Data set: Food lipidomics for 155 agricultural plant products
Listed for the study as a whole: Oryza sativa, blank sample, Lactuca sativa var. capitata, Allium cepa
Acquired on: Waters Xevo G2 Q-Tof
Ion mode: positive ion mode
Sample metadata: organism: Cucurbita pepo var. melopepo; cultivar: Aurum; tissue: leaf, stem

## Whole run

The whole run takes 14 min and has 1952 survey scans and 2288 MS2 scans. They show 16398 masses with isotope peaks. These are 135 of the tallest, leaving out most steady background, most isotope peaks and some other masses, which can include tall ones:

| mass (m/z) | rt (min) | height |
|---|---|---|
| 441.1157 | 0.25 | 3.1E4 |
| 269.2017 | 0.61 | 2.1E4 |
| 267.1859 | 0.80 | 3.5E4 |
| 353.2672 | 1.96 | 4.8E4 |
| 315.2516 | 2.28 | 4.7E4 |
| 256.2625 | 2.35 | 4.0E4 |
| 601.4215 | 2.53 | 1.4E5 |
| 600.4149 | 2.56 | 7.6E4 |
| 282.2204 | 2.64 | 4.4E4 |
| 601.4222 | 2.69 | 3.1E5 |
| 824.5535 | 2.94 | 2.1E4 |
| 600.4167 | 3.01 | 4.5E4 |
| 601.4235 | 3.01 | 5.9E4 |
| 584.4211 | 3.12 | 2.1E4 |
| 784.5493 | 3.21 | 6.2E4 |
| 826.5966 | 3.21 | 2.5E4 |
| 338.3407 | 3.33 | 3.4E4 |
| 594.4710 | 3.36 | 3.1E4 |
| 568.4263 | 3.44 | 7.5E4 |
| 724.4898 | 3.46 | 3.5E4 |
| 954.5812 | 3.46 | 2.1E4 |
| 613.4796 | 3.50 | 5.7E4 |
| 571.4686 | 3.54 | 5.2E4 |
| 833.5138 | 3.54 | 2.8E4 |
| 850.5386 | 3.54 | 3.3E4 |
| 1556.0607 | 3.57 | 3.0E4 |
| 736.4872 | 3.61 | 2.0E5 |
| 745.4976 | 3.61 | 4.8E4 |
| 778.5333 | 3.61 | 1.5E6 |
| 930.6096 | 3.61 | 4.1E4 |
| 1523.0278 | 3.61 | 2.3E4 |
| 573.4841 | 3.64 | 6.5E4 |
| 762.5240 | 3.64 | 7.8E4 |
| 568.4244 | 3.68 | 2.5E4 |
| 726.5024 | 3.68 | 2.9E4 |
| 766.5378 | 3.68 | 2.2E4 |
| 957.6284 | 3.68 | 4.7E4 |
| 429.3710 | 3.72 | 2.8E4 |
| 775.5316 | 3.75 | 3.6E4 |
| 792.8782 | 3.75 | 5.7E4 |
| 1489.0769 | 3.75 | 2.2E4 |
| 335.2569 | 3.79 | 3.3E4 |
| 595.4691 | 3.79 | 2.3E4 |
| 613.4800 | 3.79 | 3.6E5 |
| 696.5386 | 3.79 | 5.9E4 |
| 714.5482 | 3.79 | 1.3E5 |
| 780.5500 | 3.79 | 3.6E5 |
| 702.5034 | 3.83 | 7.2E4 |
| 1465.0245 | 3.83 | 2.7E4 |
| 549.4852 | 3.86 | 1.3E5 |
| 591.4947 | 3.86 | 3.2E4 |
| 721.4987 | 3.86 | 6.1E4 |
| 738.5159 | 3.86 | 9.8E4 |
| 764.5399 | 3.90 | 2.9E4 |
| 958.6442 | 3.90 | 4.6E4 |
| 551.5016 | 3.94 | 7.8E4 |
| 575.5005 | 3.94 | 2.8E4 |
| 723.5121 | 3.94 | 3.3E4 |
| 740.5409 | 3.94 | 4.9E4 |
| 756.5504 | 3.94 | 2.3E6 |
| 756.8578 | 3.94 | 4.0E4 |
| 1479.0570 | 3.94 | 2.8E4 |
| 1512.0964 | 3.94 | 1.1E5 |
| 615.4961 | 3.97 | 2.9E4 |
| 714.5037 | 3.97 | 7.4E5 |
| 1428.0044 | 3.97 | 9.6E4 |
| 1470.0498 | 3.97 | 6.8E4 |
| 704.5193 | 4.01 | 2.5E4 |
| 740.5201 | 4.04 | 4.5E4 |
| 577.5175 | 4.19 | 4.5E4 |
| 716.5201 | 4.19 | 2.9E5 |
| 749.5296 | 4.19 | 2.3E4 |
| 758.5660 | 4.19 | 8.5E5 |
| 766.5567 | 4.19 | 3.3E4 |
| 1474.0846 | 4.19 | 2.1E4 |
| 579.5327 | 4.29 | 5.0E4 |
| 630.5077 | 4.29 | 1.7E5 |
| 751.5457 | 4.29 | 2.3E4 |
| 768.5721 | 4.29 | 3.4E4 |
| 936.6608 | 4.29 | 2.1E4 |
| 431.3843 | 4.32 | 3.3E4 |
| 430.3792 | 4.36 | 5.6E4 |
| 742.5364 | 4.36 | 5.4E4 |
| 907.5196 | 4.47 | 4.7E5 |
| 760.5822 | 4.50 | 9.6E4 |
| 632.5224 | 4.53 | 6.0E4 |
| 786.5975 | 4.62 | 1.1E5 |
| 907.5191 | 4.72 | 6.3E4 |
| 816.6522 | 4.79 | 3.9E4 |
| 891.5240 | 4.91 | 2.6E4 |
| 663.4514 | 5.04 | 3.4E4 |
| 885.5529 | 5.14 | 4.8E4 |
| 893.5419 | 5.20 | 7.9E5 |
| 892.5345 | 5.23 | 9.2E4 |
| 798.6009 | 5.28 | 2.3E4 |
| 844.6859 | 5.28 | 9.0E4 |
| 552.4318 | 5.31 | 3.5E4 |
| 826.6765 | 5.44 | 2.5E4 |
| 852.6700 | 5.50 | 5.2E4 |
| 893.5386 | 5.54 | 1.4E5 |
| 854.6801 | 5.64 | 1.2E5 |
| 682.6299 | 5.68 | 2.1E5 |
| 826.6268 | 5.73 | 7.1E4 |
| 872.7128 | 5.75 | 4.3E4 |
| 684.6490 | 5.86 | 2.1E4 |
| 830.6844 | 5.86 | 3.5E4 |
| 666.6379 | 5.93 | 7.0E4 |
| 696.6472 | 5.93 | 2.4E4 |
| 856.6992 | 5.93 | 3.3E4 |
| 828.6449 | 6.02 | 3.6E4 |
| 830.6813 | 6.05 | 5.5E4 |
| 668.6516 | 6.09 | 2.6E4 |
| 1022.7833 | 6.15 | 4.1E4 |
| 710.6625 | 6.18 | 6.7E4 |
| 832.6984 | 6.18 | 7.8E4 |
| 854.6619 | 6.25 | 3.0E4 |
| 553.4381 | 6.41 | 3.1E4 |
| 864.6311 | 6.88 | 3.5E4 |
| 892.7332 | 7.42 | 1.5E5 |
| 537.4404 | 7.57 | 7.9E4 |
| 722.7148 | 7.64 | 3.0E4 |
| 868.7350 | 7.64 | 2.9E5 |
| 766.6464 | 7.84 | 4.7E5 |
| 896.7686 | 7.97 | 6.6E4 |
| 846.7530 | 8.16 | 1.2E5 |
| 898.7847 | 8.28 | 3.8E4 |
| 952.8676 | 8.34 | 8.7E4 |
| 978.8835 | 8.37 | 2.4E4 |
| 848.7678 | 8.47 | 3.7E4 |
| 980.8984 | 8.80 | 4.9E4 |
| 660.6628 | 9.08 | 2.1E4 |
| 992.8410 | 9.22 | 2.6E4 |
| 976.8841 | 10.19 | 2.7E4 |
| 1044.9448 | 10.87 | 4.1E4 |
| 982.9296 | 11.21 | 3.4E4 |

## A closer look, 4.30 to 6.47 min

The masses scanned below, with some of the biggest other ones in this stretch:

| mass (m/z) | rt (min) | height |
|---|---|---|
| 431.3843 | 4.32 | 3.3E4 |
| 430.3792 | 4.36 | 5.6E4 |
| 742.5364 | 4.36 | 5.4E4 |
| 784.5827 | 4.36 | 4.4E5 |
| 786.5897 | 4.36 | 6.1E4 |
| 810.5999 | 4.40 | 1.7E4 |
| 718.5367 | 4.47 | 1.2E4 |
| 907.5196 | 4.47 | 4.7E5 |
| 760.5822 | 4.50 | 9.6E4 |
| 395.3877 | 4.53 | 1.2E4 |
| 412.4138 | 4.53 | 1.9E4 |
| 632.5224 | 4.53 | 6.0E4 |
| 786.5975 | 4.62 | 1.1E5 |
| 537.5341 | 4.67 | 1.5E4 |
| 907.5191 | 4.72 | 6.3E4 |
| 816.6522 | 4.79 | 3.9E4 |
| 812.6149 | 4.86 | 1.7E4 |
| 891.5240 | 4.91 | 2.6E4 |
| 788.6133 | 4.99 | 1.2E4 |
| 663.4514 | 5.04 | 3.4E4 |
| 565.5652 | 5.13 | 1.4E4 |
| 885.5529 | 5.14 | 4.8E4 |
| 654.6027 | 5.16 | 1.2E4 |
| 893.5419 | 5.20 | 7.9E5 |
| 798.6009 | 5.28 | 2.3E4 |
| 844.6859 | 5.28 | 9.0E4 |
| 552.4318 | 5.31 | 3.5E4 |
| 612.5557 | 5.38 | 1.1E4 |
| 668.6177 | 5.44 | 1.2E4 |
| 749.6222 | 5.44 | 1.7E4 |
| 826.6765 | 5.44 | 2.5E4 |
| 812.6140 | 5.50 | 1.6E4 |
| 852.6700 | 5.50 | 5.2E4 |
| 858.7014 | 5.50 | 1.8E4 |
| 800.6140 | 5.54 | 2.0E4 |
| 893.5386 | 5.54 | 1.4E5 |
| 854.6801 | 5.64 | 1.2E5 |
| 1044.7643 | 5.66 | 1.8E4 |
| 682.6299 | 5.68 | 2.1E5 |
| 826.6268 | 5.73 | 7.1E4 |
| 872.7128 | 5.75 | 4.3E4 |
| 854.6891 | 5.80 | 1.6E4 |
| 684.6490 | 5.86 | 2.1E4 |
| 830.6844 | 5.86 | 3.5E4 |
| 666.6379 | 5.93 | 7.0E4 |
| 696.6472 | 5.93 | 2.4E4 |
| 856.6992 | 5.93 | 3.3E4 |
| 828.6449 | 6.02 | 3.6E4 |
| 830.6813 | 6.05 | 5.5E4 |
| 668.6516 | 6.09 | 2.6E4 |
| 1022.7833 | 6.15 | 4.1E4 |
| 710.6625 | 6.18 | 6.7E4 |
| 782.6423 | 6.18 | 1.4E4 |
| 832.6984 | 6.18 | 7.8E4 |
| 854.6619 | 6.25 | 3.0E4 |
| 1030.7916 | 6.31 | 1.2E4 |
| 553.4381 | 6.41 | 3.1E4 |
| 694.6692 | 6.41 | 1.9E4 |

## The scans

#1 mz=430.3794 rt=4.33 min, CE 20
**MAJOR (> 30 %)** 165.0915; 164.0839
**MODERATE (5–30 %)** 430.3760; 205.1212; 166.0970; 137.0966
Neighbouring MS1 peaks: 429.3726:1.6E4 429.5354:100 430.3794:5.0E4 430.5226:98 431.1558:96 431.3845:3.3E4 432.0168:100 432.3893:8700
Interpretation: Ion formula probably C29H49O2+. The selected precursor is its M+1 isotope peak.

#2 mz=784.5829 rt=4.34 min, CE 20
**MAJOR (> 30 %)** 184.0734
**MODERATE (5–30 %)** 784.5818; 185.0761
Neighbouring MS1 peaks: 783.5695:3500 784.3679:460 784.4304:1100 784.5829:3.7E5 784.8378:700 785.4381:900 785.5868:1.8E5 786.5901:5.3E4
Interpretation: Likely formula C44H82NO8P ([M+H]+, ion C44H83NO8P+). Likely class: Glycerophospholipids.
Peak formulas, by exact mass: 784.5818 C44H83NO8P+ (precursor) | 184.0734 C5H15NO4P+

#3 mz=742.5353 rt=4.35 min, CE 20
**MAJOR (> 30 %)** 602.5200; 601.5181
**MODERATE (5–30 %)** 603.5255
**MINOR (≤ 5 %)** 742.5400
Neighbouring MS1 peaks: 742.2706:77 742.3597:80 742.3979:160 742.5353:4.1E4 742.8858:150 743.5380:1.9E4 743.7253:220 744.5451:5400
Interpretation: PE 36:3, C41H76NO8P, [M+H]+; phosphatidylethanolamine by its class-specific fragments.
Peak formulas, by exact mass: 742.5400 C41H77NO8P+ (precursor) | 601.5181 C39H69O4+ (C2H8NO4P lost)

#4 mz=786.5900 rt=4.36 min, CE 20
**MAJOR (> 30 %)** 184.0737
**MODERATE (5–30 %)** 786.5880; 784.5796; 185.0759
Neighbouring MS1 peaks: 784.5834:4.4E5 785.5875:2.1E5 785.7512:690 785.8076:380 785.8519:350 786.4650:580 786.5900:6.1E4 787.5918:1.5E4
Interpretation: Composition C44H85NO8P+; not identified further. Likely class: Glycerophospholipids. This scan alone may not settle the call.

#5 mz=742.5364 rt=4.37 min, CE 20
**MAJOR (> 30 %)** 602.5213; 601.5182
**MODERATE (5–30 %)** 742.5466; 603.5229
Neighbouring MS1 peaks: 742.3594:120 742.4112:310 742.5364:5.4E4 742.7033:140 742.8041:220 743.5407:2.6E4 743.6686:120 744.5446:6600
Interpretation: Fragments are those of a phosphatidylethanolamine. Mass fits PE 36:3, C41H76NO8P, as [M+H]+.
Peak formulas, by exact mass: 742.5466 C41H77NO8P+ (precursor) | 602.5213 C35H73NO4P+ (C6H4O4 lost) | 601.5182 C39H69O4+ (C2H8NO4P lost)

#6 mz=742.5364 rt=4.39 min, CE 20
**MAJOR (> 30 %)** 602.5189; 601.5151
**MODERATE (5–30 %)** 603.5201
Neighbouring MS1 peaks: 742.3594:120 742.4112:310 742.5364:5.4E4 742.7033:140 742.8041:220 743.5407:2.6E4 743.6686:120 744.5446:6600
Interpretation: Lipid: PE 36:3 (C41H76NO8P, [M+H]+).
Peak formulas, by exact mass: 601.5151 C39H69O4+ (C2H8NO4P lost)

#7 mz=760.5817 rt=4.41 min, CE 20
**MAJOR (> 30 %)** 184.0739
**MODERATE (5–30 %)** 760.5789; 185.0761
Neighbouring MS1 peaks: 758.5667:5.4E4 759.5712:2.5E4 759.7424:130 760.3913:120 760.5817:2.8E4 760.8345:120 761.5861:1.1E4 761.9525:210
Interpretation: Level 3: PC 34:1 | C42H82NO8P | [M+H]+.

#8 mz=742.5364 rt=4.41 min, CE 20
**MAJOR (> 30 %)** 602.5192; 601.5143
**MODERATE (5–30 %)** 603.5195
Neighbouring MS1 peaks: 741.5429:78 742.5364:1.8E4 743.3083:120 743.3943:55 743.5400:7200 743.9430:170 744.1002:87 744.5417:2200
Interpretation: PE 36:3, C41H76NO8P, [M+H]+; phosphatidylethanolamine by its class-specific fragments.

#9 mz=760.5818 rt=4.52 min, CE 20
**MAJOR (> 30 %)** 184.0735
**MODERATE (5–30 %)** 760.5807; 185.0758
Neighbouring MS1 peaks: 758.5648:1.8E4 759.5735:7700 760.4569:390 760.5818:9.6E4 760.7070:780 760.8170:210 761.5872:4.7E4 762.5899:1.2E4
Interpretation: Likely formula C42H82NO8P ([M+H]+, ion C42H83NO8P+). Likely class: Glycerophospholipids.
Peak formulas, by exact mass: 760.5807 C42H83NO8P+ (precursor) | 184.0735 C5H15NO4P+

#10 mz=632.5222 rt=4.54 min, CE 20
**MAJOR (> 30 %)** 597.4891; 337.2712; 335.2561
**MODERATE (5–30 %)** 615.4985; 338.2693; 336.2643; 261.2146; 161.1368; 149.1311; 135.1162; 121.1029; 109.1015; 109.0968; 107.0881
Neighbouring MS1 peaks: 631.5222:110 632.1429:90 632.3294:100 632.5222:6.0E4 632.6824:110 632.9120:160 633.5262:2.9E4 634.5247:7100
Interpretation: [M+NH4]+ of DG 18:2_18:3, C39H66O5 (rule-based lipid annotation).
Peak formulas, by exact mass: 615.4985 C39H67O5+ (NH3 lost) | 597.4891 C39H65O4+ (H2O + NH3 lost) | 338.2693 C20H36NO3+ | 337.2712 C21H37O3+ | 335.2561 C21H35O3+ | 149.1311 C11H17+ | 135.1162 C10H15+ | 109.1015 C8H13+

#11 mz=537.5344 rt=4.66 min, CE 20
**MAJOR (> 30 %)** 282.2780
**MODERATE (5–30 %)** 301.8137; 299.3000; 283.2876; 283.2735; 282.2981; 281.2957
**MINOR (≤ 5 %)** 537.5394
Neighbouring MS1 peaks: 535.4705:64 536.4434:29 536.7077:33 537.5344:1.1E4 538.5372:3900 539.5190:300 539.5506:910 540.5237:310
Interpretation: [M+H]+ of C34H68N2O2; a weak lead is N-[2-(hexadecanoylamino)ethyl]hexadecanamide, CCCCCCCCCCCCCCCC(=O)NCCNC(=O)CCCCCCCCCCCCCCC or something close to it. Likely class: Fatty Acyls.
Peak formulas, by exact mass: 537.5394 C34H69N2O2+ (precursor) | 283.2735 C17H35N2O+ | 282.2780 C18H36NO+ | 281.2957 C18H37N2+

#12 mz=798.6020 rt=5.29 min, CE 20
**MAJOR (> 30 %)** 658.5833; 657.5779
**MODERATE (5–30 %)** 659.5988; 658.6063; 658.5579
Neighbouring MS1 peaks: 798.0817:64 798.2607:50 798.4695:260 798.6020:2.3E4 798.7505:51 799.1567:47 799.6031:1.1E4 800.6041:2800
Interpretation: [M+H]+ of PE 40:3, C45H84NO8P (rule-based lipid annotation). Sum composition; the individual chains are not resolved.
Peak formulas, by exact mass: 659.5988 C43H79O4+ (C2H6NO4P lost) | 657.5779 C43H77O4+ (C2H8NO4P lost)

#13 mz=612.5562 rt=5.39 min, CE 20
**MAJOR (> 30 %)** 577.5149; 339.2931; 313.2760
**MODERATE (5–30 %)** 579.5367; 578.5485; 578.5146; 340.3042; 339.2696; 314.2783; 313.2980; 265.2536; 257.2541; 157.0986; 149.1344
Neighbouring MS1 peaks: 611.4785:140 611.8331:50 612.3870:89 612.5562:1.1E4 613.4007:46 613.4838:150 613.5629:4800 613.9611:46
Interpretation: Composition C37H74NO5+; not identified further. Likely class: Glycerolipids.
Peak formulas, by exact mass: 578.5146 C36H68NO4+ | 577.5149 C37H69O4+ (H2O + NH3 lost) | 339.2931 C21H39O3+ | 265.2536 C18H33O+

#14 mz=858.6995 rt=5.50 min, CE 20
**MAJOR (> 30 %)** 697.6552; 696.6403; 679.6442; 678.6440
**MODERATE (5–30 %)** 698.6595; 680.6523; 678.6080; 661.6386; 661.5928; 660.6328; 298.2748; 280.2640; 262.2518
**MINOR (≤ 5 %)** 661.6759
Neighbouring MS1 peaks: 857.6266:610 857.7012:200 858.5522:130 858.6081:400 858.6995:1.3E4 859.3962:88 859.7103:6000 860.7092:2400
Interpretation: Likely formula C49H95NO10 ([M+H]+, ion C49H96NO10+). Likely class: Sphingolipids.
Peak formulas, by exact mass: 697.6552 C47H85O3+ | 680.6523 C43H86NO4+ (C6H10O6 lost) | 679.6442 C47H83O2+ | 678.6440 C43H84NO4+ (C6H12O6 lost) | 678.6080 C42H80NO5+ (C7H16O5 lost) | 661.5928 C39H81O7+ (C10H15NO3 lost) | 660.6328 C43H82NO3+ (C6H14O7 lost) | 298.2748 C18H36NO2+ | 280.2640 C18H34NO+ | 262.2518 C18H32N+

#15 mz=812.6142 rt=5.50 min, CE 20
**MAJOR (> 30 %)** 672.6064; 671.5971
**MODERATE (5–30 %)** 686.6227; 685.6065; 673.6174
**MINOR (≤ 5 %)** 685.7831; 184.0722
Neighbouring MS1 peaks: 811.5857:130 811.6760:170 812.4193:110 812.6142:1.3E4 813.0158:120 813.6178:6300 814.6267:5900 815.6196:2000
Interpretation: Level 3: PE 41:3 | C46H86NO8P | [M+H]+. Only the total of carbons and double bonds is known.
Peak formulas, by exact mass: 673.6174 C44H81O4+ (C2H6NO4P lost) | 671.5971 C44H79O4+ (C2H8NO4P lost)

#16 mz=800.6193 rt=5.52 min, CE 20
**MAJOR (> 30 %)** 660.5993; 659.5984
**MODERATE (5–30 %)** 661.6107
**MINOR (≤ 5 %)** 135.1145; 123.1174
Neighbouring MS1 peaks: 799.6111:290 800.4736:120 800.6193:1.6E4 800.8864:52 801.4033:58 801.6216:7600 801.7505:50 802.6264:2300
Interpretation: PE 40:2, C45H86NO8P, [M+H]+; phosphatidylethanolamine by its class-specific fragments. Sum composition; the individual chains are not resolved.
Peak formulas, by exact mass: 659.5984 C43H79O4+ (C2H8NO4P lost) | 123.1174 C9H15+

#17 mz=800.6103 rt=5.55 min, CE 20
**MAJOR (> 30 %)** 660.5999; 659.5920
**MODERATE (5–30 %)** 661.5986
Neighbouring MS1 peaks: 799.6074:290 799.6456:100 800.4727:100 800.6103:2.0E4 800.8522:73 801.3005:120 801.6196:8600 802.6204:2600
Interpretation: Lipid PE 40:2 (C45H86NO8P, [M+H]+); chains and positions are not fixed.

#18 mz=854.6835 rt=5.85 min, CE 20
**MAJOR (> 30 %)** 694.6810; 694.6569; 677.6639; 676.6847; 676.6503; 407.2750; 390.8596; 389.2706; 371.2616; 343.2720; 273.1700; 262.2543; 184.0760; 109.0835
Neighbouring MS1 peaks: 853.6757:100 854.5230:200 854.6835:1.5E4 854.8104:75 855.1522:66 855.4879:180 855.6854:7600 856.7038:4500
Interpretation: No confident formula. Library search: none.

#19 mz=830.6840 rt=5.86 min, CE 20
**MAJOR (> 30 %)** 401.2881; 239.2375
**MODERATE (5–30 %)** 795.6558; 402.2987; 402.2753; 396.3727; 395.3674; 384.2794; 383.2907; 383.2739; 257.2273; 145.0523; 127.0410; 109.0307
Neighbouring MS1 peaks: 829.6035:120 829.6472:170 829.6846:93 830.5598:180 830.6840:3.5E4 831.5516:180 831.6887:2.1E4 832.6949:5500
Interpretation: Composition C51H92NO7+; not identified further. Likely class: Steroids and steroid derivatives. This scan alone may not settle the call.
Peak formulas, by exact mass: 795.6558 C51H87O6+ (H2O + NH3 lost) | 402.2987 C25H40NO3+ | 395.3674 C29H47+ | 383.2907 C26H39O2+ | 383.2739 C29H35+ | 257.2273 C19H29+ | 239.2375 C16H31O+

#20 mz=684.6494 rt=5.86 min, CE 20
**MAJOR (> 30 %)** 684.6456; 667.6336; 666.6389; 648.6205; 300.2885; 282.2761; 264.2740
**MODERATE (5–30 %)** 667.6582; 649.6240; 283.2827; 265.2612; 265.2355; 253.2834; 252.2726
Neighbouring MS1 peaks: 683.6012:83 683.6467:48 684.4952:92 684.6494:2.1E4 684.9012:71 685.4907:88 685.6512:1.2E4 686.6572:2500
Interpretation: Likely formula C42H85NO5 ([M+H]+, ion C42H86NO5+). Likely class: Sphingolipids. This scan alone may not settle the call.
Peak formulas, by exact mass: 684.6456 C42H86NO5+ (precursor) | 666.6389 C42H84NO4+ (H2O lost) | 300.2885 C18H38NO2+ | 282.2761 C18H36NO+

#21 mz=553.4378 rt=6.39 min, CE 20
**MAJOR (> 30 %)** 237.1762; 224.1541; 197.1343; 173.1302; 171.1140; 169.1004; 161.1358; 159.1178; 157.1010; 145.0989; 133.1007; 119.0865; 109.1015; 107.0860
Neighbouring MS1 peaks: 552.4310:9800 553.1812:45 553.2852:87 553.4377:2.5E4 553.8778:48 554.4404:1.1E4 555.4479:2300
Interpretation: Ion formula probably C40H57O+. Likely class: Prenol lipids.
Ranked candidates for C40H56O [M+H]+: 19% Rubixanthin, CC(C)=CCCC(C)=CC=CC(C)=CC=CC(C)=CC=CC=C(C)C=CC=C(C)C=CC1=C(C)CC(O)CC1(C)C | 11% Zeinoxanthin, CC(C=CC=C(C)C=CC1=C(C)CC(O)CC1(C)C)=CC=CC=C(C)C=CC=C(C)C=CC1C(C)=CCCC1(C)C | 9% beta-Cryptoxanthin, CC(C=CC=C(C)C=CC1=C(C)CCCC1(C)C)=CC=CC=C(C)C=CC=C(C)C=CC1=C(C)CC(O)CC1(C)C | 61% none of these
Peak formulas, by exact mass: 197.1343 C15H17+ | 169.1004 C13H13+ | 159.1178 C12H15+ | 157.1010 C12H13+ | 133.1007 C10H13+ | 119.0865 C9H11+ | 109.1015 C8H13+ | 107.0860 C8H11+

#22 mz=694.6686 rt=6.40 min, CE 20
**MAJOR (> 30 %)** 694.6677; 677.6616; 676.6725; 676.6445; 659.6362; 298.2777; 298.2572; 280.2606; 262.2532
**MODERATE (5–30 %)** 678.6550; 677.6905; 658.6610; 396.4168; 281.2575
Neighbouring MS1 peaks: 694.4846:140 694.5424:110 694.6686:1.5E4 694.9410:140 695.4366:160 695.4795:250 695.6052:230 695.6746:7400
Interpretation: Ion formula probably C44H88NO4+. This scan alone may not settle the call.

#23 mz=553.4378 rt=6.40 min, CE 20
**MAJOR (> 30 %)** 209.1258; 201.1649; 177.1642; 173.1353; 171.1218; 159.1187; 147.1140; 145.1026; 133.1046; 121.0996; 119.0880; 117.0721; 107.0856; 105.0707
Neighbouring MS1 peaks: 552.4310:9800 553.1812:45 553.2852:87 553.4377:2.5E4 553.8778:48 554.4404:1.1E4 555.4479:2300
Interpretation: Ion formula probably C40H57O+. This scan alone may not settle the call. Some main peaks are unassigned, so the spectrum may be mixed.

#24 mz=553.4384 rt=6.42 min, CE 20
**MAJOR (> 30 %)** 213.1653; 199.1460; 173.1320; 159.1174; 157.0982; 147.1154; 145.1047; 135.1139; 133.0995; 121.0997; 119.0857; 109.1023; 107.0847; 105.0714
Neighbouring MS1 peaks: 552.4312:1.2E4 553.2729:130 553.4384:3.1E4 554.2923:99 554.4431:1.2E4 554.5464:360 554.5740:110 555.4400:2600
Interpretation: Ion formula probably C40H57O+. This scan alone may not settle the call.
Ranked candidates for C40H56O [M+H]+: 19% beta-Cryptoxanthin, CC(C=CC=C(C)C=CC1=C(C)CCCC1(C)C)=CC=CC=C(C)C=CC=C(C)C=CC1=C(C)CC(O)CC1(C)C | 9% Rubixanthin, CC(C)=CCCC(C)=CC=CC(C)=CC=CC(C)=CC=CC=C(C)C=CC=C(C)C=CC1=C(C)CC(O)CC1(C)C | 6% Zeinoxanthin, CC(C=CC=C(C)C=CC1=C(C)CC(O)CC1(C)C)=CC=CC=C(C)C=CC=C(C)C=CC1C(C)=CCCC1(C)C | 4% Mutatochrome, CC(C=CC=C(C)C=CC1=C(C)CCCC1(C)C)=CC=CC=C(C)C=CC=C(C)C1C=C2C(C)(C)CCCC2(C)O1 | 3% CC(C)=CCCC(C)=CC=CC(C)=CC=CC(C)=CC=CC=C(C)C=CC=C(C)C=CC1C(=C(C)C)CCC1(C)O | 59% none of these
Peak formulas, by exact mass: 213.1653 C16H21+ | 199.1460 C15H19+ | 173.1320 C13H17+ | 159.1174 C12H15+ | 147.1154 C11H15+ | 133.0995 C10H13+ | 119.0857 C9H11+ | 109.1023 C8H13+ | 107.0847 C8H11+ | 105.0714 C8H9+

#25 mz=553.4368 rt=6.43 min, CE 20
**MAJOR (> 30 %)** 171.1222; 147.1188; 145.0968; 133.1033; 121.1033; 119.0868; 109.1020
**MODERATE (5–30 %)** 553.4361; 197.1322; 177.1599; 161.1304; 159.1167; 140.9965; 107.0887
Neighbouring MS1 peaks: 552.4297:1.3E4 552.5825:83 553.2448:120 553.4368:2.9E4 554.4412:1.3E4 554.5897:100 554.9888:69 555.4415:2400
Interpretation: Ion formula probably C40H57O+. This scan alone may not settle the call. Some main peaks are unassigned, so the spectrum may be mixed.

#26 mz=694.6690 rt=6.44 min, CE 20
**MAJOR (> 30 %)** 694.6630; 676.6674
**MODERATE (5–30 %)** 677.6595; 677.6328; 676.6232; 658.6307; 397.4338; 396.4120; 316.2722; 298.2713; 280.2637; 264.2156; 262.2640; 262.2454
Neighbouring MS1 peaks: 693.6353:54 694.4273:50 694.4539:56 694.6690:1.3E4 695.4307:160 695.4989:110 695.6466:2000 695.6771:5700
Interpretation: Ion formula probably C44H88NO4+.
Peak formulas, by exact mass: 694.6630 C44H88NO4+ (precursor) | 676.6674 C44H86NO3+ (H2O lost) | 298.2713 C18H36NO2+ | 280.2637 C18H34NO+ | 264.2156 C13H30NO4+

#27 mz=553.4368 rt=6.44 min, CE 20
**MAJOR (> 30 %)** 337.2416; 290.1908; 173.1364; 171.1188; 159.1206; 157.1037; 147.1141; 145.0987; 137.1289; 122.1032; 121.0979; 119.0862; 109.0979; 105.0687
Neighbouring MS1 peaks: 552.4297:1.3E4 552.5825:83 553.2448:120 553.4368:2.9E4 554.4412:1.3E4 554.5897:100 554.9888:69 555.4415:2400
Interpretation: Ion formula probably C40H57O+. This scan alone may not settle the call. Some main peaks are unassigned, so the spectrum may be mixed.

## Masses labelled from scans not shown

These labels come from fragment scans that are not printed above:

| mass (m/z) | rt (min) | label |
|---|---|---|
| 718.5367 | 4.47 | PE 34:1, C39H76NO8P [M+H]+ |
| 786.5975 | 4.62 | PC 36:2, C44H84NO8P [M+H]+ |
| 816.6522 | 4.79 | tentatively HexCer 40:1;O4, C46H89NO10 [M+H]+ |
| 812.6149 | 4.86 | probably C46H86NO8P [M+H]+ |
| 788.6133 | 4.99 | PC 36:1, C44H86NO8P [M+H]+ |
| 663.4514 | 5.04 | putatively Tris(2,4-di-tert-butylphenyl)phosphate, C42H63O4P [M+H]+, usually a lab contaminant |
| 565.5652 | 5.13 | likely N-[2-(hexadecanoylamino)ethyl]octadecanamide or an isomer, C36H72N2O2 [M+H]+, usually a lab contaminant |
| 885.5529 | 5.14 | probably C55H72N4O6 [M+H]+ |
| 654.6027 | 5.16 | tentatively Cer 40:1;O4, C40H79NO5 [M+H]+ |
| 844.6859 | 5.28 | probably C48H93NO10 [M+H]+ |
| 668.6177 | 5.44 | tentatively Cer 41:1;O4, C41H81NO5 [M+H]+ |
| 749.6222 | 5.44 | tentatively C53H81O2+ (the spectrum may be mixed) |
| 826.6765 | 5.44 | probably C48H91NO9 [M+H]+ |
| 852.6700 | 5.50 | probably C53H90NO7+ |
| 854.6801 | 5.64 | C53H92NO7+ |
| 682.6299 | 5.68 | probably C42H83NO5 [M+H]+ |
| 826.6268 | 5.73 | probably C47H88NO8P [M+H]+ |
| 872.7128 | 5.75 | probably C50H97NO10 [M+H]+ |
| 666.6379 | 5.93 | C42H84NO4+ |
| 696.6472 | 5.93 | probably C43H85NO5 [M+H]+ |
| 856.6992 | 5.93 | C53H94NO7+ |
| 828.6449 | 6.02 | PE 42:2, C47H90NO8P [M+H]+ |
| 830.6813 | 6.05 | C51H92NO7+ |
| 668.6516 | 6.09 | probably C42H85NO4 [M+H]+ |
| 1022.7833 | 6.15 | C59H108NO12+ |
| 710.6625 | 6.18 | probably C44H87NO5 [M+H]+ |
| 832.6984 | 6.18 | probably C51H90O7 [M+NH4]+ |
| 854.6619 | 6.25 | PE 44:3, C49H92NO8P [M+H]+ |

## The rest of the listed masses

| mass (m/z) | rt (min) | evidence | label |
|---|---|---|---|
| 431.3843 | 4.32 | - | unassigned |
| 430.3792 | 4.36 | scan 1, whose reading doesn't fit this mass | unassigned |
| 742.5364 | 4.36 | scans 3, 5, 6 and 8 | PE 36:3, C41H76NO8P [M+H]+ |
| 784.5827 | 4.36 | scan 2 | probably C44H82NO8P [M+H]+ |
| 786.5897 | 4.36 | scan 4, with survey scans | probably an isotope peak of 784.5827, and not the ion that its scan alone suggests |
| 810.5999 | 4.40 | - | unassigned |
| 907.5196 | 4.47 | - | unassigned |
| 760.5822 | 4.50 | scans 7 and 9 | PC 34:1, C42H82NO8P [M+H]+ |
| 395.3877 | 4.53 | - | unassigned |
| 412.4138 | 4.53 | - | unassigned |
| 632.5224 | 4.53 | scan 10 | DG 18:2_18:3, C39H66O5 [M+NH4]+ |
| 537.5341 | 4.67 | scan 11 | tentatively N-[2-(hexadecanoylamino)ethyl]hexadecanamide or an isomer, C34H68N2O2 [M+H]+, usually a lab contaminant |
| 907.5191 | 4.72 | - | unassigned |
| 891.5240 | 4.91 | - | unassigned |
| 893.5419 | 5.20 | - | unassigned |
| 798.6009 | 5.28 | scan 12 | PE 40:3, C45H84NO8P [M+H]+ |
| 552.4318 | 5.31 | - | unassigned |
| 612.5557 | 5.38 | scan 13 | C37H74NO5+ |
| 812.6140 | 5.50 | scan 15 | PE 41:3, C46H86NO8P [M+H]+ |
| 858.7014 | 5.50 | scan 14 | probably C49H95NO10 [M+H]+ |
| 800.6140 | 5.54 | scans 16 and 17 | PE 40:2, C45H86NO8P [M+H]+ |
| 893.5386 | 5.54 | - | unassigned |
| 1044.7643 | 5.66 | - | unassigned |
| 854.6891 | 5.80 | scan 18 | unassigned |
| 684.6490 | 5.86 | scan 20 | probably C42H85NO5 [M+H]+ |
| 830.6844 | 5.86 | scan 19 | probably C51H92NO7+ |
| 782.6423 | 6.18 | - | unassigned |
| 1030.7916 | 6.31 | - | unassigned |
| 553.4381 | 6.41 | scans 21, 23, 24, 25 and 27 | tentatively C40H57O+ |
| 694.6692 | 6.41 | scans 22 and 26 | tentatively C44H88NO4+ |